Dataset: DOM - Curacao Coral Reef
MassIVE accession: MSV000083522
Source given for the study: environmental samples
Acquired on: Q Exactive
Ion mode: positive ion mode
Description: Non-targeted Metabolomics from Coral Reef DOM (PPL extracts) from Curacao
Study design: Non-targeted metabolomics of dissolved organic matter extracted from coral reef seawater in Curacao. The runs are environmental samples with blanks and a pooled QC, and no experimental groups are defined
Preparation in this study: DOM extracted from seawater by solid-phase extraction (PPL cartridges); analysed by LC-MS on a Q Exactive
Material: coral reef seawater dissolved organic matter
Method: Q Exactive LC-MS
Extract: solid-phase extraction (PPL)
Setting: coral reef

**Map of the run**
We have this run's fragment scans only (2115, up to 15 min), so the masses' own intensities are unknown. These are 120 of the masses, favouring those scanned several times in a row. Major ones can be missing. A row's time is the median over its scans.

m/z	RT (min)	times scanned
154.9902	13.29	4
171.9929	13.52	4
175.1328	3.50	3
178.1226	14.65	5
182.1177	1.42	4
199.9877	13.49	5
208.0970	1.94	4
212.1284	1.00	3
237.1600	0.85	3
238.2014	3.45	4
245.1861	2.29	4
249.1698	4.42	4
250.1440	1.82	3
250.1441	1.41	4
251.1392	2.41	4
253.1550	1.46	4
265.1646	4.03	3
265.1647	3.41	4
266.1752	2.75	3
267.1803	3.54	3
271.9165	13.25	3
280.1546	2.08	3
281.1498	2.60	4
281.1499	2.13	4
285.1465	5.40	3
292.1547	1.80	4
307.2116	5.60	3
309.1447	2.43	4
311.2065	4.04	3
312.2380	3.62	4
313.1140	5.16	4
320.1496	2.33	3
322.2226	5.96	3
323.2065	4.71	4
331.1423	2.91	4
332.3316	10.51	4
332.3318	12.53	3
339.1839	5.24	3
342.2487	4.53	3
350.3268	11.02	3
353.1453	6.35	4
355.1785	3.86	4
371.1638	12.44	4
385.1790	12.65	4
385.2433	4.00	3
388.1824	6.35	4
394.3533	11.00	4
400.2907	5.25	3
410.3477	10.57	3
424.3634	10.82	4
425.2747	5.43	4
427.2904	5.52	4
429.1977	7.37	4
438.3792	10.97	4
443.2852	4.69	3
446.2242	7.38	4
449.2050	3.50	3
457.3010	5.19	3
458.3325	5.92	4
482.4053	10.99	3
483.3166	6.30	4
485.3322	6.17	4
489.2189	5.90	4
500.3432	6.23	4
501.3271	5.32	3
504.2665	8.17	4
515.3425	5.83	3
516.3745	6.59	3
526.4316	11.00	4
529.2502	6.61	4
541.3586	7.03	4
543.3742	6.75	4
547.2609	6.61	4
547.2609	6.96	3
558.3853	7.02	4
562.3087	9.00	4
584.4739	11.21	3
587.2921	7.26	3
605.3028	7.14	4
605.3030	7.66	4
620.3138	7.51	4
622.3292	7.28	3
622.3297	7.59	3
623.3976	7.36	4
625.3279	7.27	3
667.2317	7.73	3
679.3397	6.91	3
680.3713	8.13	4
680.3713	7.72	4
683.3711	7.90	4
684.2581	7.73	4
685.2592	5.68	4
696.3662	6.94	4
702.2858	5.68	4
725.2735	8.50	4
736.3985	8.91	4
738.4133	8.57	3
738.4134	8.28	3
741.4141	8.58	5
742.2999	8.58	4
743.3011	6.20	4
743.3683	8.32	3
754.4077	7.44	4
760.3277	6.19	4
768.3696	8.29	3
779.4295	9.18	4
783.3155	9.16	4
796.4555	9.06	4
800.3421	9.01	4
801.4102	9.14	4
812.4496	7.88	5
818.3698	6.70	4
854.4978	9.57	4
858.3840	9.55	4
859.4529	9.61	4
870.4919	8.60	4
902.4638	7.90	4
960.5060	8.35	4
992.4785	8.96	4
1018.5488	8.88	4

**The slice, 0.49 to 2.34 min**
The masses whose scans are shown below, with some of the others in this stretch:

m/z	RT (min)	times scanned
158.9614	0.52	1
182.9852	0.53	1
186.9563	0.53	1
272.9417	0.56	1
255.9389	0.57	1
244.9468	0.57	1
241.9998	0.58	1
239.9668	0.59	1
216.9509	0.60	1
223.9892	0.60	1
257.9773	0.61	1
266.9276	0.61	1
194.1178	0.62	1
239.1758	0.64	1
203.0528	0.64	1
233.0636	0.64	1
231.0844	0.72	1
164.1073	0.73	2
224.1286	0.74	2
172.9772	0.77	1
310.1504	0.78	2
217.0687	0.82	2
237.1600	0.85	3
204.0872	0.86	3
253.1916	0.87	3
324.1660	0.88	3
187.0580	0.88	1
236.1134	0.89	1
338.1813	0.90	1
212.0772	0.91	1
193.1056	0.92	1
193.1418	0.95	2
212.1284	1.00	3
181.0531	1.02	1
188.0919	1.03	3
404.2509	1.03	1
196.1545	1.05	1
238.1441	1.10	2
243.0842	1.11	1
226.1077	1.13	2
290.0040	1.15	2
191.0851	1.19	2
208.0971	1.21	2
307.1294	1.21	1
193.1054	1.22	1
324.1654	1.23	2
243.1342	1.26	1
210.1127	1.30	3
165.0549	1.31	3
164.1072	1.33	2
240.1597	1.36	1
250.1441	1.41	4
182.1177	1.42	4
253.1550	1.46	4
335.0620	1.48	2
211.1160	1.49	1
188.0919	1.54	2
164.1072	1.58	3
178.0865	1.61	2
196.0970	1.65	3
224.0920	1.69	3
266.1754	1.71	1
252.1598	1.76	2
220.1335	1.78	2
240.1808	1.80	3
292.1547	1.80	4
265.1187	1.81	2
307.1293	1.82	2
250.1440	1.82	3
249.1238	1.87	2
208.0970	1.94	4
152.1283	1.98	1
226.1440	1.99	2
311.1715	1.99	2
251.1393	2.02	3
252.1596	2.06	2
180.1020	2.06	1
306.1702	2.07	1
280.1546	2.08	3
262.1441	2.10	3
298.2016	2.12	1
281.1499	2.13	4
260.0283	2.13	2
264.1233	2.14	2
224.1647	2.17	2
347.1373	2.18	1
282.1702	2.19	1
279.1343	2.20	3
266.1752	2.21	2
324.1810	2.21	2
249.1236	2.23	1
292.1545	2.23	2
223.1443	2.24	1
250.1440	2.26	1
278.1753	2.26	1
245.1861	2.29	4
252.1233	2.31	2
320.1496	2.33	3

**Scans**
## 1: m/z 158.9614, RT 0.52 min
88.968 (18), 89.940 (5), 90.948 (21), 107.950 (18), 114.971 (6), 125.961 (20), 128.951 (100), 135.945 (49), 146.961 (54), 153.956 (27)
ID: Likely salt cluster ion.

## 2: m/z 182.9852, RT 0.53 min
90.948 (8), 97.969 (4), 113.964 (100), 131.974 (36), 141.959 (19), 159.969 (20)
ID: Likely inorganic or metal-containing ion.

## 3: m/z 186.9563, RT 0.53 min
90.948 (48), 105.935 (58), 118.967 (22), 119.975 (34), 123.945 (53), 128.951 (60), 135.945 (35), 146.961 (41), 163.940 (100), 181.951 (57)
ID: Likely inorganic or metal-containing ion.

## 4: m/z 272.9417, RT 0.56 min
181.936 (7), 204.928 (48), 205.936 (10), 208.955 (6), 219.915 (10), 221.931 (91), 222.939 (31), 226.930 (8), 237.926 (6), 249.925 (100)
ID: Likely inorganic or metal-containing ion.

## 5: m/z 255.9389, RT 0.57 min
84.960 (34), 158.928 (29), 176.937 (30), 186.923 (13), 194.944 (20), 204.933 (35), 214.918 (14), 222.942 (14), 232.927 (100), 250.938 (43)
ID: Likely inorganic or metal-containing ion.

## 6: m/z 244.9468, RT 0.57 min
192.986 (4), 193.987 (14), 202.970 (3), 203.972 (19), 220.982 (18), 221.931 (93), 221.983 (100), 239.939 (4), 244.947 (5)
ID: Likely inorganic or metal-containing ion.

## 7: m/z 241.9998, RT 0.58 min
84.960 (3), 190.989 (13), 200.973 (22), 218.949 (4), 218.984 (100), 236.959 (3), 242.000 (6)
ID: Likely inorganic or metal-containing ion.

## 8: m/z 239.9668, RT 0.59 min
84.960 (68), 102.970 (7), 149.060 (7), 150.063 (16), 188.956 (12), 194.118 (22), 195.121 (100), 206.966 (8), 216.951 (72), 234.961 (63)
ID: Likely inorganic or metal-containing ion. This scan alone may not settle the call.

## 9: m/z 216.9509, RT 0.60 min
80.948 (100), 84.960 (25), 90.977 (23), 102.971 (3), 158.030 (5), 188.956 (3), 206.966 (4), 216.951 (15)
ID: Likely inorganic or metal-containing ion.

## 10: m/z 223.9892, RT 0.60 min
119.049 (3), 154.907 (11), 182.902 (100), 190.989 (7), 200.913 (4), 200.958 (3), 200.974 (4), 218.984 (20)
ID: Likely inorganic or metal-containing ion.

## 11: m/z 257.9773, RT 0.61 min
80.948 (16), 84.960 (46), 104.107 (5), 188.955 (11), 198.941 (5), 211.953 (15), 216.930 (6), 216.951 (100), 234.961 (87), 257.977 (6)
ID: Likely inorganic or metal-containing ion.

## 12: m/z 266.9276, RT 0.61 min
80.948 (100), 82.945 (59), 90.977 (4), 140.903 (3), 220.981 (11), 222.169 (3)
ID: Likely inorganic or metal-containing ion.

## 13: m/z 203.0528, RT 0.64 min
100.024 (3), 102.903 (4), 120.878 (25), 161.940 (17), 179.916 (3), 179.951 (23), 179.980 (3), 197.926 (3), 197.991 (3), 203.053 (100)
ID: Ion formula probably C6H12NaO6+. The call may need more than this one scan.

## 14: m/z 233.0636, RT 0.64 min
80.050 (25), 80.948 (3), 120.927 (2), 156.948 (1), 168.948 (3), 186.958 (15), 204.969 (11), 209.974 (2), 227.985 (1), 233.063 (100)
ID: Ion formula probably C7H14NaO7+. The call may need more than this one scan.

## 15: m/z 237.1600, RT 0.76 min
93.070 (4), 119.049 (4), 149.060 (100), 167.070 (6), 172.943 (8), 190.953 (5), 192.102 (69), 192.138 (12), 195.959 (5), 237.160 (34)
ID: Ion C13H21N2O2+, likely [M+H]+ of C13H20N2O2; structure open. Class: Benzene and substituted derivatives.
Assigned peaks:
  119.049: C8H7O+
  149.060: C9H9O2+ (loss of C4H12N2)
  192.102: C11H14NO2+ (loss of C2H7N)
  192.138: C12H18NO+ (loss of CH3NO)
  237.160: precursor
Ranked candidates for C13H20N2O2 [M+H]+:
  3,5-bis[(dimethylamino)methyl]-4-hydroxybenzaldehyde, CN(C)Cc1cc(C=O)cc(CN(C)C)c1O, p=0.24
  3,5-bis[(dimethylamino)methyl]benzoic acid, CN(C)Cc1cc(CN(C)C)cc(C(=O)O)c1, p=0.06
  something else, p=0.70

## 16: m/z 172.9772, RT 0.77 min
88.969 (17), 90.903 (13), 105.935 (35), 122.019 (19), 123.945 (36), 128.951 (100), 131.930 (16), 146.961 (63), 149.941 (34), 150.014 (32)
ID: Likely inorganic or metal-containing ion.

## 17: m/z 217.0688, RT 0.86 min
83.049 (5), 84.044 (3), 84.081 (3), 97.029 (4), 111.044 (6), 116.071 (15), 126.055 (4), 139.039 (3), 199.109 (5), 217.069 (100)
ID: Fragments with one fitting formula: 84.044 C4H6NO+. Often a marker: 84.044 (glutamate or glutamine fragment); isomers are possible. No confident formula. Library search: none.

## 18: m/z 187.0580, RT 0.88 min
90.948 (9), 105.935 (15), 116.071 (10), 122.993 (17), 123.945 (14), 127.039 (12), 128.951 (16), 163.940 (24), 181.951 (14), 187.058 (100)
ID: Ion C6H12NaO5+, likely [M+Na]+ of C6H12O5; structure open.

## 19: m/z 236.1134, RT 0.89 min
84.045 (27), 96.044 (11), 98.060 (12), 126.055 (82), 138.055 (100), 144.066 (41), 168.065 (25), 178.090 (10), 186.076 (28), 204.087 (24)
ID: [M+H]+ of C9H17NO6; probably Methyl 2-acetamido-2-deoxy-glucopyranoside, COC1OC(CO)C(O)C(O)C1NC(C)=O or a near isomer. Class: Organooxygen compounds.
Assigned peaks:
  84.045: C4H6NO+
  96.044: C5H6NO+
  98.060: C5H8NO+
  126.055: C6H8NO2+
  138.055: C7H8NO2+
  144.066: C6H10NO3+ (loss of C3H8O3)
  168.065: C8H10NO3+
  186.076: C8H12NO4+
  204.087: C8H14NO5+ (loss of CH4O)

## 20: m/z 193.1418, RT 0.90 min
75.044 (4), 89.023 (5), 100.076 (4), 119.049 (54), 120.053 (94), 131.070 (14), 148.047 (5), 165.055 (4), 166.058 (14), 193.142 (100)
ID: Composition C12H18NO+; not identified further. The selected precursor is its M+1 isotope peak.

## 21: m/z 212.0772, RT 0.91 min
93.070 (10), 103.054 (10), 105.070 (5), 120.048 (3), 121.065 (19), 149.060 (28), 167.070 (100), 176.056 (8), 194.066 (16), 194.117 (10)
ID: Mass differences fit H2O to 194.066. No confident formula. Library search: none.

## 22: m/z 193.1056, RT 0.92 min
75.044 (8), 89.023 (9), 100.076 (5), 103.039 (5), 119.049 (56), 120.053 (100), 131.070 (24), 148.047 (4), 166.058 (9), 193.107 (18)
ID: Composition C11H14NO2+; not identified further. The selected precursor is its M+1 isotope peak.

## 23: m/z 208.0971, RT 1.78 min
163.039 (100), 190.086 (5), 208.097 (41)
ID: Composition C11H14NO3+; not identified further.
Assigned peaks:
  163.039: C9H7O3+ (loss of C2H7N)
  190.086: C11H12NO2+ (loss of H2O)
  208.097: precursor

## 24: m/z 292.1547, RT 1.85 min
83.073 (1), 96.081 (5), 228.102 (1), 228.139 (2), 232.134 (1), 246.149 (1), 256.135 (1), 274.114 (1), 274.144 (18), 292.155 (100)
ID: Ion C16H22NO4+, likely [M+H]+ of C16H21NO4; structure open.
Assigned peaks:
  96.081: C6H10N+
  228.102: C14H14NO2+
  228.139: C15H18NO+ (loss of CH2O2 + H2O)
  232.134: C14H18NO2+ (loss of C2H4O2)
  246.149: C15H20NO2+ (loss of CH2O2)
  256.135: C16H18NO2+ (loss of 2 H2O)
  274.144: C16H20NO3+ (loss of H2O)
  292.155: precursor
Ranked candidates for C16H21NO4 [M+H]+:
  O=C1CC2CC3C(=O)C4(O)N5CCCC13C4(C2)C(O)CC5, p=0.19
  O=C1C=C2C(O)(CCCN3CCC4=CCC(O)CC423)CO1, p=0.12
  something else, p=0.69

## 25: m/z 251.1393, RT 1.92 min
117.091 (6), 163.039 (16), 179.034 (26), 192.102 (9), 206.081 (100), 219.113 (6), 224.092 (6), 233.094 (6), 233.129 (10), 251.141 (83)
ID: Composition C13H19N2O3+; not identified further.
Assigned peaks:
  117.091: C6H13O2+
  163.039: C9H7O3+ (loss of C4H12N2)
  192.102: C11H14NO2+ (loss of C2H5NO)
  206.081: C11H12NO3+ (loss of C2H7N)
  219.113: C12H15N2O2+ (loss of CH4O)
  233.129: C13H17N2O2+ (loss of H2O)
  251.141: precursor

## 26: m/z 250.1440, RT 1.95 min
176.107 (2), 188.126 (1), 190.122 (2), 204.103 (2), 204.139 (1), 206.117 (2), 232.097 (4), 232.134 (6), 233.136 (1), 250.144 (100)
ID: Composition C14H20NO3+; not identified further.
Assigned peaks:
  176.107: C11H14NO+ (loss of C3H6O2)
  190.122: C12H16NO+ (loss of C2H4O2)
  204.103: C12H14NO2+ (loss of C2H6O)
  204.139: C13H18NO+ (loss of CH2O2)
  206.117: C12H16NO2+ (loss of C2H4O)
  232.134: C14H18NO2+ (loss of H2O)
  250.144: precursor

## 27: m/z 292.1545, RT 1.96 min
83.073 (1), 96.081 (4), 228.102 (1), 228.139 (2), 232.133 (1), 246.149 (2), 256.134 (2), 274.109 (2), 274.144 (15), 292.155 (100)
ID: Ion C16H22NO4+, likely [M+H]+ of C16H21NO4; structure open.
Assigned peaks:
  96.081: C6H10N+
  228.102: C14H14NO2+
  228.139: C15H18NO+ (loss of CH2O2 + H2O)
  232.133: C14H18NO2+ (loss of C2H4O2)
  246.149: C15H20NO2+ (loss of CH2O2)
  256.134: C16H18NO2+ (loss of 2 H2O)
  274.144: C16H20NO3+ (loss of H2O)
  292.155: precursor
Ranked candidates for C16H21NO4 [M+H]+:
  O=C1CC2CC3C(=O)C4(O)N5CCCC13C4(C2)C(O)CC5, p=0.19
  O=C1C=C2C(O)(CCCN3CCC4=CCC(O)CC423)CO1, p=0.12
  something else, p=0.69

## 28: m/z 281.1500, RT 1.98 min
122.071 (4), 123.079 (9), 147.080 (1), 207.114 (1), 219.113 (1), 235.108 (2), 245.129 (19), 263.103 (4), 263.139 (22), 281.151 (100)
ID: Composition C14H21N2O4+; not identified further.
Assigned peaks:
  147.080: C10H11O+
  219.113: C12H15N2O2+ (loss of C2H6O2)
  235.108: C12H15N2O3+ (loss of C2H6O)
  245.129: C14H17N2O2+ (loss of 2 H2O)
  263.139: C14H19N2O3+ (loss of H2O)
  281.151: precursor

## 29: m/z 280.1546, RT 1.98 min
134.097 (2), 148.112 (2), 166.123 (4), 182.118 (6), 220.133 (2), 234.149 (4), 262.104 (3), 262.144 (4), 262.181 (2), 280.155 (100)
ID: Composition C15H22NO4+; not identified further.
Assigned peaks:
  134.097: C9H12N+
  148.112: C10H14N+
  166.123: C10H16NO+
  182.118: C10H16NO2+ (loss of C5H6O2)
  220.133: C13H18NO2+ (loss of C2H4O2)
  234.149: C14H20NO2+ (loss of CH2O2)
  262.144: C15H20NO3+ (loss of H2O)
  280.155: precursor

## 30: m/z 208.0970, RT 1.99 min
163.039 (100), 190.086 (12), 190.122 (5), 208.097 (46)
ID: Composition C11H14NO3+; not identified further.
Assigned peaks:
  163.039: C9H7O3+ (loss of C2H7N)
  190.086: C11H12NO2+ (loss of H2O)
  208.097: precursor

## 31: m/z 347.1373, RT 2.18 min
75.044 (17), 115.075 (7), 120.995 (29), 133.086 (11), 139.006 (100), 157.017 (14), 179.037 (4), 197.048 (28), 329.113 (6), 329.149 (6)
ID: Fragments with one fitting formula: 115.075 C6H11O2+, 75.044 C3H7O2+. Candidate ion formulas, none certain: C14H24N2O6P+ 0.28. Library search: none.

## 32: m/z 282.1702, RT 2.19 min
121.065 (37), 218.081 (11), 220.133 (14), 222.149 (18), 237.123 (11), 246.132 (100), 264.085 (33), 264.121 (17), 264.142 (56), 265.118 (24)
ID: Mass differences fit C2H4O2 to 222.149. Fragments with one fitting formula: 121.065 C8H9O+. No confident formula. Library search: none.

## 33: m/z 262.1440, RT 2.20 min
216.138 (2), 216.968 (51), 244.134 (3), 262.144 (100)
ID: Composition C15H20NO3+; not identified further. This scan alone may not settle the call.

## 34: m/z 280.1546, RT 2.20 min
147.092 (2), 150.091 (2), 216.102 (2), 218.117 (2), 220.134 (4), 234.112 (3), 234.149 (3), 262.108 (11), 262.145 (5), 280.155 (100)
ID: Ion formula probably C15H22NO4+.
Assigned peaks:
  150.091: C9H12NO+
  216.102: C13H14NO2+
  218.117: C13H16NO2+ (loss of C2H6O2)
  220.134: C13H18NO2+ (loss of C2H4O2)
  234.112: C13H16NO3+ (loss of C2H6O)
  234.149: C14H20NO2+ (loss of CH2O2)
  262.145: C15H20NO3+ (loss of H2O)
  280.155: precursor

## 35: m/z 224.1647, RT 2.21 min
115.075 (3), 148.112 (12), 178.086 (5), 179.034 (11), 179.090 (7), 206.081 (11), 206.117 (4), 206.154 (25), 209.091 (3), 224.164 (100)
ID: Ion C13H22NO2+, likely [M+H]+ of C13H21NO2; structure open.

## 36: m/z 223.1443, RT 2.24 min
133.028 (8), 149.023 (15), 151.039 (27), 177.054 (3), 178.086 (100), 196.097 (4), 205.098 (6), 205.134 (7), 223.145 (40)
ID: Ion formula probably C12H19N2O2+.
Assigned peaks:
  178.086: C10H12NO2+ (loss of C2H7N)
  205.134: C12H17N2O+ (loss of H2O)
  223.145: precursor

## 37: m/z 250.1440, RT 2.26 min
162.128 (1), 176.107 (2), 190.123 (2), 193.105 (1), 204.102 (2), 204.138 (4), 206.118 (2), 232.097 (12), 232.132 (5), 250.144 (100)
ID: Composition C14H20NO3+; not identified further.
Assigned peaks:
  162.128: C11H16N+ (loss of C3H4O3)
  176.107: C11H14NO+ (loss of C3H6O2)
  190.123: C12H16NO+ (loss of C2H4O2)
  204.102: C12H14NO2+ (loss of C2H6O)
  204.138: C13H18NO+ (loss of CH2O2)
  206.118: C12H16NO2+ (loss of C2H4O)
  232.132: C14H18NO2+ (loss of H2O)
  250.144: precursor

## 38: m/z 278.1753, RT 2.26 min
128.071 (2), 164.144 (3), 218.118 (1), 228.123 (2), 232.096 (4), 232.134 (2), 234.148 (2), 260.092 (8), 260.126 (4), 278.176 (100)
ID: Composition C16H24NO3+; not identified further. This scan alone may not settle the call.

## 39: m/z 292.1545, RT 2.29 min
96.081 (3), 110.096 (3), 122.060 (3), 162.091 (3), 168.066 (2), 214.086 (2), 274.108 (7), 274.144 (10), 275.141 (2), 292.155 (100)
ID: Ion C16H22NO4+, likely [M+H]+ of C16H21NO4; structure open.
Assigned peaks:
  96.081: C6H10N+
  110.096: C7H12N+
  122.060: C7H8NO+
  162.091: C10H12NO+
  168.066: C8H10NO3+
  214.086: C13H12NO2+
  274.144: C16H20NO3+ (loss of H2O)
  292.155: precursor

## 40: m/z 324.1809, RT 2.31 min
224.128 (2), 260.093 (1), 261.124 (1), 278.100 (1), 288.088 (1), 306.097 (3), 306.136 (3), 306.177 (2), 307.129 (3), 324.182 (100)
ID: Ion formula probably C17H26NO5+. This scan alone may not settle the call.

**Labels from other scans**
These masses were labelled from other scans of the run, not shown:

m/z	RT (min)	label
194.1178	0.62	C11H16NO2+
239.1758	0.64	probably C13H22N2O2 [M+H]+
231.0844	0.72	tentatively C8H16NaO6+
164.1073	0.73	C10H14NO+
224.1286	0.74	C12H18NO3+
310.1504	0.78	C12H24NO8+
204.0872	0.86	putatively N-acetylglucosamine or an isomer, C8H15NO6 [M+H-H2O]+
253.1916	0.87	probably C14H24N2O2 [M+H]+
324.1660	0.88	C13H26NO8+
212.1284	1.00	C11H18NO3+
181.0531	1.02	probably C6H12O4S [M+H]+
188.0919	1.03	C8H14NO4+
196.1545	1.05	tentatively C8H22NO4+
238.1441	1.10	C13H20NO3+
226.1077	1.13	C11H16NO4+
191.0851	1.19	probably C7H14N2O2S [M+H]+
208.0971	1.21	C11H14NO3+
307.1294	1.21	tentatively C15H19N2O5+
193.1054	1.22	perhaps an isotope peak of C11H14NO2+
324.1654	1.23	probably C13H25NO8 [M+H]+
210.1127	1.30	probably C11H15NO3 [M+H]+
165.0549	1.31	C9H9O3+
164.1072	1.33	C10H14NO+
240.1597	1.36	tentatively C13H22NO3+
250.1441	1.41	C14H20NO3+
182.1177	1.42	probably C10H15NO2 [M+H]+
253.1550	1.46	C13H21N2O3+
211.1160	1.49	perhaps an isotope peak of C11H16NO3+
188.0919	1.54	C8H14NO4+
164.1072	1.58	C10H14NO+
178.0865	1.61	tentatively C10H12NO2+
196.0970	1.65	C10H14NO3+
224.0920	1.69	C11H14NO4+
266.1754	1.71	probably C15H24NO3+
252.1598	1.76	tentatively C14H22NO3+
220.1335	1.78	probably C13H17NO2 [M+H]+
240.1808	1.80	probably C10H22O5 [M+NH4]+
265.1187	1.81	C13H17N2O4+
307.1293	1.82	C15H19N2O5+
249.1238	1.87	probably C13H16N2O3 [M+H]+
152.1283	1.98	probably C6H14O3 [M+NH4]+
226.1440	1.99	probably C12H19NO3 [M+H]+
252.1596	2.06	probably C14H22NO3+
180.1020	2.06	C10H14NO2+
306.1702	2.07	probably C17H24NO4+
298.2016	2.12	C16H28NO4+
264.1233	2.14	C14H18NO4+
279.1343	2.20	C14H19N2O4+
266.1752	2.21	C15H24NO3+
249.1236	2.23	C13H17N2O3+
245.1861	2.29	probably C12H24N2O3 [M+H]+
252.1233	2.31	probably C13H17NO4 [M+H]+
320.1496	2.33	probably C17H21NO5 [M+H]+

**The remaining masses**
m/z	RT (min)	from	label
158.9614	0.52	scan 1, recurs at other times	probably a salt cluster ion (perhaps background, or a peak's tail)
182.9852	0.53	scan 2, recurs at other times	probably an inorganic or metal-containing ion (perhaps background, or a peak's tail)
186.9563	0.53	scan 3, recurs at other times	probably an inorganic or metal-containing ion (perhaps background, or a peak's tail)
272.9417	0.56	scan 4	probably an inorganic or metal-containing ion
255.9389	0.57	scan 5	probably an inorganic or metal-containing ion
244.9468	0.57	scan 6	probably an inorganic or metal-containing ion
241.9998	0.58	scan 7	probably an inorganic or metal-containing ion
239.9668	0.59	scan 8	probably an inorganic or metal-containing ion
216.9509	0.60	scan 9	probably an inorganic or metal-containing ion
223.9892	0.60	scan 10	probably an inorganic or metal-containing ion
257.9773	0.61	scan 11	probably an inorganic or metal-containing ion
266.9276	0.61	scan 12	probably an inorganic or metal-containing ion
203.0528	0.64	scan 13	tentatively C6H12NaO6+
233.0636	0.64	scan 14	tentatively C7H14NaO7+
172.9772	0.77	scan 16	probably an inorganic or metal-containing ion
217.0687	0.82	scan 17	unknown
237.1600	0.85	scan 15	probably C13H20N2O2 [M+H]+
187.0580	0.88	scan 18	probably C6H12O5 [M+Na]+
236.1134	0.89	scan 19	likely Methyl 2-acetamido-2-deoxy-glucopyranoside or an isomer, C9H17NO6 [M+H]+
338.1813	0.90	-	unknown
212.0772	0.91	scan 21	unknown
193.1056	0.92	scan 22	perhaps an isotope peak of C11H14NO2+
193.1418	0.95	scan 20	perhaps an isotope peak of C12H18NO+
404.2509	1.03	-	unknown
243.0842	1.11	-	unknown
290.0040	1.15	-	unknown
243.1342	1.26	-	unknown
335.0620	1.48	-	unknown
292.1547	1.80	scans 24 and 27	probably C16H21NO4 [M+H]+
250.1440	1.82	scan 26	C14H20NO3+
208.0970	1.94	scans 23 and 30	C11H14NO3+
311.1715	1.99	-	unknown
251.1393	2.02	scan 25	C13H19N2O3+
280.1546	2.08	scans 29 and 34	C15H22NO4+
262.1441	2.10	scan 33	probably C15H20NO3+
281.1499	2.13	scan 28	C14H21N2O4+
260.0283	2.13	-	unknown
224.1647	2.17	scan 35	probably C13H21NO2 [M+H]+
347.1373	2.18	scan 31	unknown
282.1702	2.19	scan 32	unknown
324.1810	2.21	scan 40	tentatively C17H26NO5+
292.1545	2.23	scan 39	probably C16H21NO4 [M+H]+
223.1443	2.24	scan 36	tentatively C12H19N2O2+
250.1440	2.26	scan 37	C14H20NO3+
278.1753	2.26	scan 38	probably C16H24NO3+